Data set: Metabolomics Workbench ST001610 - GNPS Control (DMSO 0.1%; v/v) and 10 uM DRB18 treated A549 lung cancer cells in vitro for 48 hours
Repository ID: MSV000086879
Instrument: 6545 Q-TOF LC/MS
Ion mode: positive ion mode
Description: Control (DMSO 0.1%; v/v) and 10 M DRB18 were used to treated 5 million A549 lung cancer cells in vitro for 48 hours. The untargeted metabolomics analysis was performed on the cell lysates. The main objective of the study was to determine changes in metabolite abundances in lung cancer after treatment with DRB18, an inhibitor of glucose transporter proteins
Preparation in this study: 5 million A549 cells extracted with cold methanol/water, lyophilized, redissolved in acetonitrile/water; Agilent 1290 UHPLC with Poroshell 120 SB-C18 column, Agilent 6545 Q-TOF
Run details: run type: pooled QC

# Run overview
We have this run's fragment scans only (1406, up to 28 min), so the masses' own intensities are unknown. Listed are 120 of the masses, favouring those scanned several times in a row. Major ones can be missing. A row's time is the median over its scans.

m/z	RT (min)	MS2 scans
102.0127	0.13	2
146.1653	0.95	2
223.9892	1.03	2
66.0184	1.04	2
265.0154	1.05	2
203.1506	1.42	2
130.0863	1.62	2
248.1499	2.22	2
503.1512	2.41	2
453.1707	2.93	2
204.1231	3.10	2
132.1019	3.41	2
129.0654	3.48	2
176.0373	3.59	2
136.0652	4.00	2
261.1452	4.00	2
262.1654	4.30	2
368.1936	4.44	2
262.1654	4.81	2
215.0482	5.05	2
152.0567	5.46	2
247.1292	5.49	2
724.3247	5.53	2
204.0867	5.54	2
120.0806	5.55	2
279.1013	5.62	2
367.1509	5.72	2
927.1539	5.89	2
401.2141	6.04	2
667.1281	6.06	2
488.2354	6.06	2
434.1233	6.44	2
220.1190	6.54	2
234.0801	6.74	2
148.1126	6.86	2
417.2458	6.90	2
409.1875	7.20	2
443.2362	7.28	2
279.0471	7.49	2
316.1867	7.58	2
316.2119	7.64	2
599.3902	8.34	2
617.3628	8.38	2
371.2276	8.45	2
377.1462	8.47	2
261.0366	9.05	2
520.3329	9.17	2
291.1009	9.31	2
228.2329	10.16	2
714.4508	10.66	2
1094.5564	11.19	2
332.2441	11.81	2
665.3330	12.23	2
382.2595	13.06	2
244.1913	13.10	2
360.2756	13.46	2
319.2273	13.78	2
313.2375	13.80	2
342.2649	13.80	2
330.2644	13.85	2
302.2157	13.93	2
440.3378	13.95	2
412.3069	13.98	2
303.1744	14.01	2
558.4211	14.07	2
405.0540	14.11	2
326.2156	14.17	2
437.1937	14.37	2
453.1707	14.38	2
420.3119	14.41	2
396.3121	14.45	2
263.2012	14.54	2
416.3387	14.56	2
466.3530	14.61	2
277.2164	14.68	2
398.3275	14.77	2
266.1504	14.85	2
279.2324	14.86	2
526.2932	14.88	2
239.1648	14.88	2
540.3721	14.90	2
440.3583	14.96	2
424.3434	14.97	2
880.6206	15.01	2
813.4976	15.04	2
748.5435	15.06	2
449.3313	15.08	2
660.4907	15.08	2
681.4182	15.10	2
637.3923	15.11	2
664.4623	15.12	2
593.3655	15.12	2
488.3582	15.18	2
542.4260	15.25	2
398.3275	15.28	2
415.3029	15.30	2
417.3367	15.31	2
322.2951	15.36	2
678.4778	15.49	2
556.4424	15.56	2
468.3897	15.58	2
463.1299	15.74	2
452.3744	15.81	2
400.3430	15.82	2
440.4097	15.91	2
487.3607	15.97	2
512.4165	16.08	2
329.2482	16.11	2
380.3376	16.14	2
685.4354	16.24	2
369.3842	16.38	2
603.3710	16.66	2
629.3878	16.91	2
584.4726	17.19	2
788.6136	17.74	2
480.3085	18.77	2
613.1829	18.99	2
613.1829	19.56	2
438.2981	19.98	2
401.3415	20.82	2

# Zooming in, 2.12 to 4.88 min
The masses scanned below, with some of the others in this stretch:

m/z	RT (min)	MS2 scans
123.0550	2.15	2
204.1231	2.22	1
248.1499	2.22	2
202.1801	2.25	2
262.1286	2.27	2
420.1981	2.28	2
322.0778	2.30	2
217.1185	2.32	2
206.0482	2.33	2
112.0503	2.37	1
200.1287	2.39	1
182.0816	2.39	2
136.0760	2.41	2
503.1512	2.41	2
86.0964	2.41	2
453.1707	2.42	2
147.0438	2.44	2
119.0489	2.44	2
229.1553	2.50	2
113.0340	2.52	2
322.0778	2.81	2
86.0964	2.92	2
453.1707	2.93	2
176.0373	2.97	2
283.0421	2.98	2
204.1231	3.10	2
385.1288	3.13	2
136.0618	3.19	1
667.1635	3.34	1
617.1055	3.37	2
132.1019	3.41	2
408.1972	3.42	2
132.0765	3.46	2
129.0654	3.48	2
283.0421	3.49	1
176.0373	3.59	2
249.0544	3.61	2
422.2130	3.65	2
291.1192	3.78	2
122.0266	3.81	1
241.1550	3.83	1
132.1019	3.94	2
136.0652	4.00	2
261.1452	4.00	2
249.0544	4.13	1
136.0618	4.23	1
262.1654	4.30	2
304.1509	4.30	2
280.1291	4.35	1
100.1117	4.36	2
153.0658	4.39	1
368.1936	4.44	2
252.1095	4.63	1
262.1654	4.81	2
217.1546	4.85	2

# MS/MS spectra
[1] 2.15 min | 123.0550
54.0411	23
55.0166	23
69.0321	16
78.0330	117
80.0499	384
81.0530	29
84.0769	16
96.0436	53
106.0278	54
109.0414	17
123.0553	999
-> C6H6N2O, seen as [M+H]+; assigned to Nicotinamide, NC(=O)c1cccnc1. Likely class: Pyridines and derivatives. This scan alone may not settle the call.
Possible structures for C6H6N2O [M+H]+ (probability):
- Nicotinamide, NC(=O)c1cccnc1 92%
- something else 8%

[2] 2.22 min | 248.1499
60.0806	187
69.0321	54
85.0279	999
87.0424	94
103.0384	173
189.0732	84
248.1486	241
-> Lipid CAR 4:0;O (C11H21NO5, [M+H]+), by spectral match. Class: acylcarnitine.

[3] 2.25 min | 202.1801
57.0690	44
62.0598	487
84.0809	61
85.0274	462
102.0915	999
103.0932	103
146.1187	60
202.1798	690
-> [M+H]+ of C11H23NO2; best candidate, uncertain: 4-Hydroxy-1-(2-hydroxyethyl)-2,2,6,6-tetramethylpiperidine, CC1(C)CC(O)CC(C)(C)N1CCO. This scan alone may not settle the call.
Possible structures for C11H23NO2 [M+H]+ (probability):
- 4-Hydroxy-1-(2-hydroxyethyl)-2,2,6,6-tetramethylpiperidine, CC1(C)CC(O)CC(C)(C)N1CCO 60%
- something else 40%

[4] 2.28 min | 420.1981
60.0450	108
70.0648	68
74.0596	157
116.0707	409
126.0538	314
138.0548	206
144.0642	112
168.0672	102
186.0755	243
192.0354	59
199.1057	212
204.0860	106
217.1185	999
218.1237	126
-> Ion C17H30N3O9+, likely [M+H]+ of C17H29N3O9; structure open. Likely class: Organooxygen compounds.
Possible structures for C17H29N3O9 [M+H]+ (probability):
- CC(=O)NC1C(OC(C)C(N)C(=O)N2CCCC2C(=O)O)OC(CO)C(O)C1O (in silico) 20%
- something else 80%

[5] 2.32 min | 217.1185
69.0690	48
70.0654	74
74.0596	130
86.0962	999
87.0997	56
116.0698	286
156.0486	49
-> Ion C9H17N2O4+, likely [M+H]+ of C9H16N2O4; structure open. Likely class: Carboxylic acids and derivatives.
Possible structures for C9H16N2O4 [M+H]+ (probability):
- H-thr-pro-oh, CC(O)C(N)C(=O)N1CCCC1C(=O)O 39%
- something else 61%

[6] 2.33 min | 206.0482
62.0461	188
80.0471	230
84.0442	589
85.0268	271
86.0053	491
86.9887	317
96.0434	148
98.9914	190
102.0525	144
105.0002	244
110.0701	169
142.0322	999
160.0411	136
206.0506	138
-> Ion C7H12NO4S+, likely [M+H]+ of C7H11NO4S; structure open. Likely class: Carboxylic acids and derivatives.
Possible structures for C7H11NO4S [M+H]+ (probability):
- Dacisteine, CC(=O)NC(CSC(C)=O)C(=O)O 19%
- something else 81%

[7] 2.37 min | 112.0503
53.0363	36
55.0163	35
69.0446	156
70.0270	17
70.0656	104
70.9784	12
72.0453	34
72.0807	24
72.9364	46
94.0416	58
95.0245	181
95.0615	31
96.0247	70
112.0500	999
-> [M+H]+ of C4H5N3O; best candidate, uncertain: Cytosine, N=c1ccnc(O)[nH]1. This scan alone may not settle the call.
Possible structures for C4H5N3O [M+H]+ (probability):
- Cytosine, N=c1ccnc(O)[nH]1 69%
- something else 31%

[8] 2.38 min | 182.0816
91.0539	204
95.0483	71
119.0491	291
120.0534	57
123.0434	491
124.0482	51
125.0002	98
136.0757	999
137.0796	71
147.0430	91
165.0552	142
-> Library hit: Tyrosine; C9H11NO3; [M+H]+; NC(Cc1ccc(O)cc1)C(=O)O. Class: Organic acids and derivatives / Carboxylic acids and derivatives.

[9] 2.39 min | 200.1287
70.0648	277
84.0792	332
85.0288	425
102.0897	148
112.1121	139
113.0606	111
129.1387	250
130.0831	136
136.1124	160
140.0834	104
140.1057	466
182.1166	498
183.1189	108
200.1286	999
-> Ion C10H18NO3+, likely [M+H]+ of C10H17NO3; structure open.

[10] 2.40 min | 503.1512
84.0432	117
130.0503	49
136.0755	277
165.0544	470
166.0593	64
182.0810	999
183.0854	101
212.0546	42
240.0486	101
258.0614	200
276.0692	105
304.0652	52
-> Ion formula probably C20H27N2O13+.
Possible structures for C20H26N2O13 [M+H]+ (probability):
- O=C(O)CCC(NC(=O)C(O)C(O)C(O)C(O)C(=O)O)C(=O)NC(Cc1ccc(O)cc1)C(=O)O (in silico) 13%
- something else 87%

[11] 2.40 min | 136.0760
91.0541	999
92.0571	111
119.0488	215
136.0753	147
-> Ion formula C8H10NO+; adduct and structure open. Possibly formed in the source.

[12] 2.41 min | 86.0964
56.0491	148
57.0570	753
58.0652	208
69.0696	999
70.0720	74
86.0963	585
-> Ion formula C5H12N+; adduct and structure open.

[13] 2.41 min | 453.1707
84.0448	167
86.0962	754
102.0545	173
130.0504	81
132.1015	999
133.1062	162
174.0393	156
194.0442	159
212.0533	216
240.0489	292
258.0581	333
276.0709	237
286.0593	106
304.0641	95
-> Ion formula probably C17H29N2O12+. Likely class: Carboxylic acids and derivatives.

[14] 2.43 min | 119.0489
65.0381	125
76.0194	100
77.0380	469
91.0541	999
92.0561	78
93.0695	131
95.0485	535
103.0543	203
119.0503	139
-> Ion formula C8H7O+; adduct and structure open. Possibly formed in the source.

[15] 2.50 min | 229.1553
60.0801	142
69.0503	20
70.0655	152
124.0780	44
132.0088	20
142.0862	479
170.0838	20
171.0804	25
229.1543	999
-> [M]+ of C11H21N2O3; best candidate, uncertain: Tmap, CC(C(=O)N1CCCC1C(=O)[O-])[N+](C)(C)C. Likely class: Carboxylic acids and derivatives.
Possible structures for C11H20N2O3 [M]+ (probability):
- Tmap, CC(C(=O)N1CCCC1C(=O)[O-])[N+](C)(C)C 69%
- something else 31%

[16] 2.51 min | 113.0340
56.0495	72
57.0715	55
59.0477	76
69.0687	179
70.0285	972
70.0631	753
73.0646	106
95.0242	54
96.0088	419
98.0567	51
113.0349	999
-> Neutral losses: HNCO to 70.0285. Low-mass fragments fit 95.0242 C4H3N2O+, 70.0285 C3H4NO+.

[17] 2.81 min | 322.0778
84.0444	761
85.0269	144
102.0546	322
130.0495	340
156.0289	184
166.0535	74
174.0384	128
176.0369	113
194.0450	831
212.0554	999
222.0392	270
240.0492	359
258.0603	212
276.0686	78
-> Ion C11H16NO10+, likely [M+H]+ of C11H15NO10; structure open. Likely class: Carboxylic acids and derivatives.

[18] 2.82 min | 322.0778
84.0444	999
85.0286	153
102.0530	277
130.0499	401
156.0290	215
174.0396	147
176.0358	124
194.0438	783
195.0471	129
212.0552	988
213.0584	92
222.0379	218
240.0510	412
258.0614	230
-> Ion C11H16NO10+, likely [M+H]+ of C11H15NO10; structure open. Likely class: Carboxylic acids and derivatives.

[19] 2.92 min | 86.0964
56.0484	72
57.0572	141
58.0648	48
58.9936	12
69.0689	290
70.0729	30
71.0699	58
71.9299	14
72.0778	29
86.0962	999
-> Ion C5H12N+, likely [M+H]+ of C5H11N; structure open. This scan alone may not settle the call.
Possible structures for C5H11N [M+H]+ (probability):
- Piperidine, C1CCNCC1 14%
- pentan-2-imine, CCCC(C)=N 5%
- 3-methylbut-3-en-2-amine, C=C(C)C(C)N 5%
- something else 76%

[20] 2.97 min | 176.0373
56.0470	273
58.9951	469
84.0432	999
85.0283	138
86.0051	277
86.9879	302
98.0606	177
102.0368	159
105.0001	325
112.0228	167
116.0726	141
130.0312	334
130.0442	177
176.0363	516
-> Ion formula C6H10NO3S+; adduct and structure open. This scan alone may not settle the call.

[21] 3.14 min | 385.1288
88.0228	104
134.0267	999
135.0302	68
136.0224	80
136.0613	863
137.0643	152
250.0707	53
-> C14H20N6O5S, seen as [M+H]+. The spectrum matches S-adenosylhomocysteine, Nc1ncnc2c1ncn2C1OC(CSCCC(N)C(=O)O)C(O)C1O (MSI level 2). Belongs to Nucleosides, nucleotides, and analogues / 5-deoxyribonucleosides.

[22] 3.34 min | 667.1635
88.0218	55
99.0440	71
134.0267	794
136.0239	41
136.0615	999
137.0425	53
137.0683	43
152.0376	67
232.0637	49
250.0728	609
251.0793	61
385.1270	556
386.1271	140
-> Low-mass fragments fit 136.0615 C5H6N5+, 99.0440 C5H7O2+.

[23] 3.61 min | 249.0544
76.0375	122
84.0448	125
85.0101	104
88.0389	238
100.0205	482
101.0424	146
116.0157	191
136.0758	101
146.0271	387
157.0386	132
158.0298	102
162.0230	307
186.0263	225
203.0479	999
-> Ion C8H13N2O5S+, likely [M+H]+ of C8H12N2O5S; structure open. Likely class: Carboxylic acids and derivatives.
Possible structures for C8H12N2O5S [M+H]+ (probability):
- CC1(C(=O)O)NC(C(=O)NCC(=O)O)CS1 (in silico) 17%
- O=C(O)CNC(=O)C1CSCC(C(=O)O)N1 (in silico) 3%
- something else 80%

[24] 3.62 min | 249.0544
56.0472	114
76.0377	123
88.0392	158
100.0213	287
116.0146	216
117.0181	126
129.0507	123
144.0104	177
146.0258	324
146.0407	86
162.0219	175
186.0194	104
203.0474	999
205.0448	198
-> Neutral losses: CH2O2 to 203.0474. Low-mass fragments fit 117.0181 C4H5O4+, 88.0392 C3H6NO2+.

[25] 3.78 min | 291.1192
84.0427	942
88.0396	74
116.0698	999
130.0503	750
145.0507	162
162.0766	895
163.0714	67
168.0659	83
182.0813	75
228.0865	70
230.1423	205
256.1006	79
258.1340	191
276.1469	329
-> Ion C11H19N2O7+, likely [M+H]+ of C11H18N2O7; structure open. Likely class: Carboxylic acids and derivatives.
Possible structures for C11H18N2O7 [M+H]+ (probability):
- COC(=O)CCC(NC(=O)CCC(N)C(=O)O)C(=O)O (in silico) 22%
- something else 78%

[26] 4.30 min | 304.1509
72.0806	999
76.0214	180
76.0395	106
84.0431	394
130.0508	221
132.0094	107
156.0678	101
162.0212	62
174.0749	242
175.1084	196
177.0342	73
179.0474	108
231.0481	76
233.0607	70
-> Neutral losses: C5H7NO3 to 175.1084. Low-mass fragments fit 76.0395 C2H6NO2+, 72.0806 C4H10N+.

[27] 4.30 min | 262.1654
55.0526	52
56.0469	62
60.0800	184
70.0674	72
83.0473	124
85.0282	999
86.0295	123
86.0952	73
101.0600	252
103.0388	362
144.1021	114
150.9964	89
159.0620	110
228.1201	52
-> Level 3: CAR 5:0;O | C12H23NO5 | [M+H]+.

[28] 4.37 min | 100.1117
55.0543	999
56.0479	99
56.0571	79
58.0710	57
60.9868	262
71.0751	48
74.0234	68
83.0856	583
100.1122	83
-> Ion formula C6H14N+; adduct and structure open.

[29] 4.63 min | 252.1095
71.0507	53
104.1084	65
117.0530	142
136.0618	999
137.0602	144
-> [M+H]+ of C10H13N5O3; best candidate, uncertain: Deoxyadenosine, Nc1ncnc2c1ncn2C1CC(O)C(CO)O1.
Possible structures for C10H13N5O3 [M+H]+ (probability):
- Deoxyadenosine, Nc1ncnc2c1ncn2C1CC(O)C(CO)O1 54%
- 5'-deoxyadenosine, CC1OC(n2cnc3c(N)ncnc32)C(O)C1O 5%
- something else 41%

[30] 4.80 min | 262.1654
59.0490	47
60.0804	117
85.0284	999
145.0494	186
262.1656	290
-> Fragments are those of a acylcarnitine. Mass fits CAR 5:0;O, C12H23NO5, as [M+H]+.

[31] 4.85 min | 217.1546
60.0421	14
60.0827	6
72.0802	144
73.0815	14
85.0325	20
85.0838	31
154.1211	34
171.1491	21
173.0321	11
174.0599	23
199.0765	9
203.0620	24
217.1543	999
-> Ion C10H21N2O3+, likely [M+H]+ of C10H20N2O3; structure open. Likely class: Carboxylic acids and derivatives.
Possible structures for C10H20N2O3 [M+H]+ (probability):
- Valylvaline, CC(C)C(N)C(=O)NC(C(=O)O)C(C)C 31%
- 2-(2-aminopentanoylamino)-3-methylbutanoic acid, CCCC(N)C(=O)NC(C(=O)O)C(C)C 6%
- something else 63%

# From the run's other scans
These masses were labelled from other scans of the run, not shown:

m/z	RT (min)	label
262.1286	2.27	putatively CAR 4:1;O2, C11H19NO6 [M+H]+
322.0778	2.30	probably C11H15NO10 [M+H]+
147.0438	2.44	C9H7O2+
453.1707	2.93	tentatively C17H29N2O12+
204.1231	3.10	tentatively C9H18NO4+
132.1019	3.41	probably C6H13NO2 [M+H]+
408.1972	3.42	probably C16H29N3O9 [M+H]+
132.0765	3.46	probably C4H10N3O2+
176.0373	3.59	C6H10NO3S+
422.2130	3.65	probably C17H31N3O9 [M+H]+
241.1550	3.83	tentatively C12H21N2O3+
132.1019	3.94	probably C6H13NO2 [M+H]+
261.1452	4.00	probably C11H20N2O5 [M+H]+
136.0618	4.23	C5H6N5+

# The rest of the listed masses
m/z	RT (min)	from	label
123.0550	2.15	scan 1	likely Nicotinamide, C6H6N2O [M+H]+
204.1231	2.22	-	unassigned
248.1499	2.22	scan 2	putatively CAR 4:0;O, C11H21NO5 [M+H]+
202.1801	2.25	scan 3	tentatively 4-Hydroxy-1-(2-hydroxyethyl)-2,2,6,6-tetramethylpiperidine, C11H23NO2 [M+H]+, usually a lab contaminant
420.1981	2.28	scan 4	probably C17H29N3O9 [M+H]+
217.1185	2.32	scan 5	probably C9H16N2O4 [M+H]+
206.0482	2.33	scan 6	probably C7H11NO4S [M+H]+
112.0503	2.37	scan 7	tentatively Cytosine, C4H5N3O [M+H]+
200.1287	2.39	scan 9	probably C10H17NO3 [M+H]+
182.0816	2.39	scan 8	putatively Tyrosine, C9H11NO3 [M+H]+
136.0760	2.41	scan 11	C8H10NO+
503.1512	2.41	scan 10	tentatively C20H27N2O13+
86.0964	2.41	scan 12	C5H12N+
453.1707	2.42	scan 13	tentatively C17H29N2O12+
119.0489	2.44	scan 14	C8H7O+
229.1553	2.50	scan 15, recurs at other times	tentatively Tmap, C11H21N2O3 [M]+ (perhaps background, or a peak's tail)
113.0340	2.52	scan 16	unassigned
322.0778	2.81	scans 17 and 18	probably C11H15NO10 [M+H]+
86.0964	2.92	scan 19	probably C5H11N [M+H]+
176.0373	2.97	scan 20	probably C6H10NO3S+
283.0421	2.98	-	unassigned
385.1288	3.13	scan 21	putatively S-adenosylhomocysteine, C14H20N6O5S [M+H]+
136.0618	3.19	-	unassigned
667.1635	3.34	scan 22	unassigned
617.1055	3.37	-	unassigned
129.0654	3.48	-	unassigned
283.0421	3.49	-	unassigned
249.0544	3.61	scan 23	probably C8H12N2O5S [M+H]+
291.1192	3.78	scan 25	probably C11H18N2O7 [M+H]+
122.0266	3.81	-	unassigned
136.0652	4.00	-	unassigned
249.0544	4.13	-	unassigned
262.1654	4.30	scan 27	CAR 5:0;O, C12H23NO5 [M+H]+
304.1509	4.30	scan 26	unassigned
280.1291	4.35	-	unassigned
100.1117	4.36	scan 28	C6H14N+
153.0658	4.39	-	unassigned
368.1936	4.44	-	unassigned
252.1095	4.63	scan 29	tentatively Deoxyadenosine, C10H13N5O3 [M+H]+
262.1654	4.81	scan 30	CAR 5:0;O, C12H23NO5 [M+H]+
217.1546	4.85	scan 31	probably C10H20N2O3 [M+H]+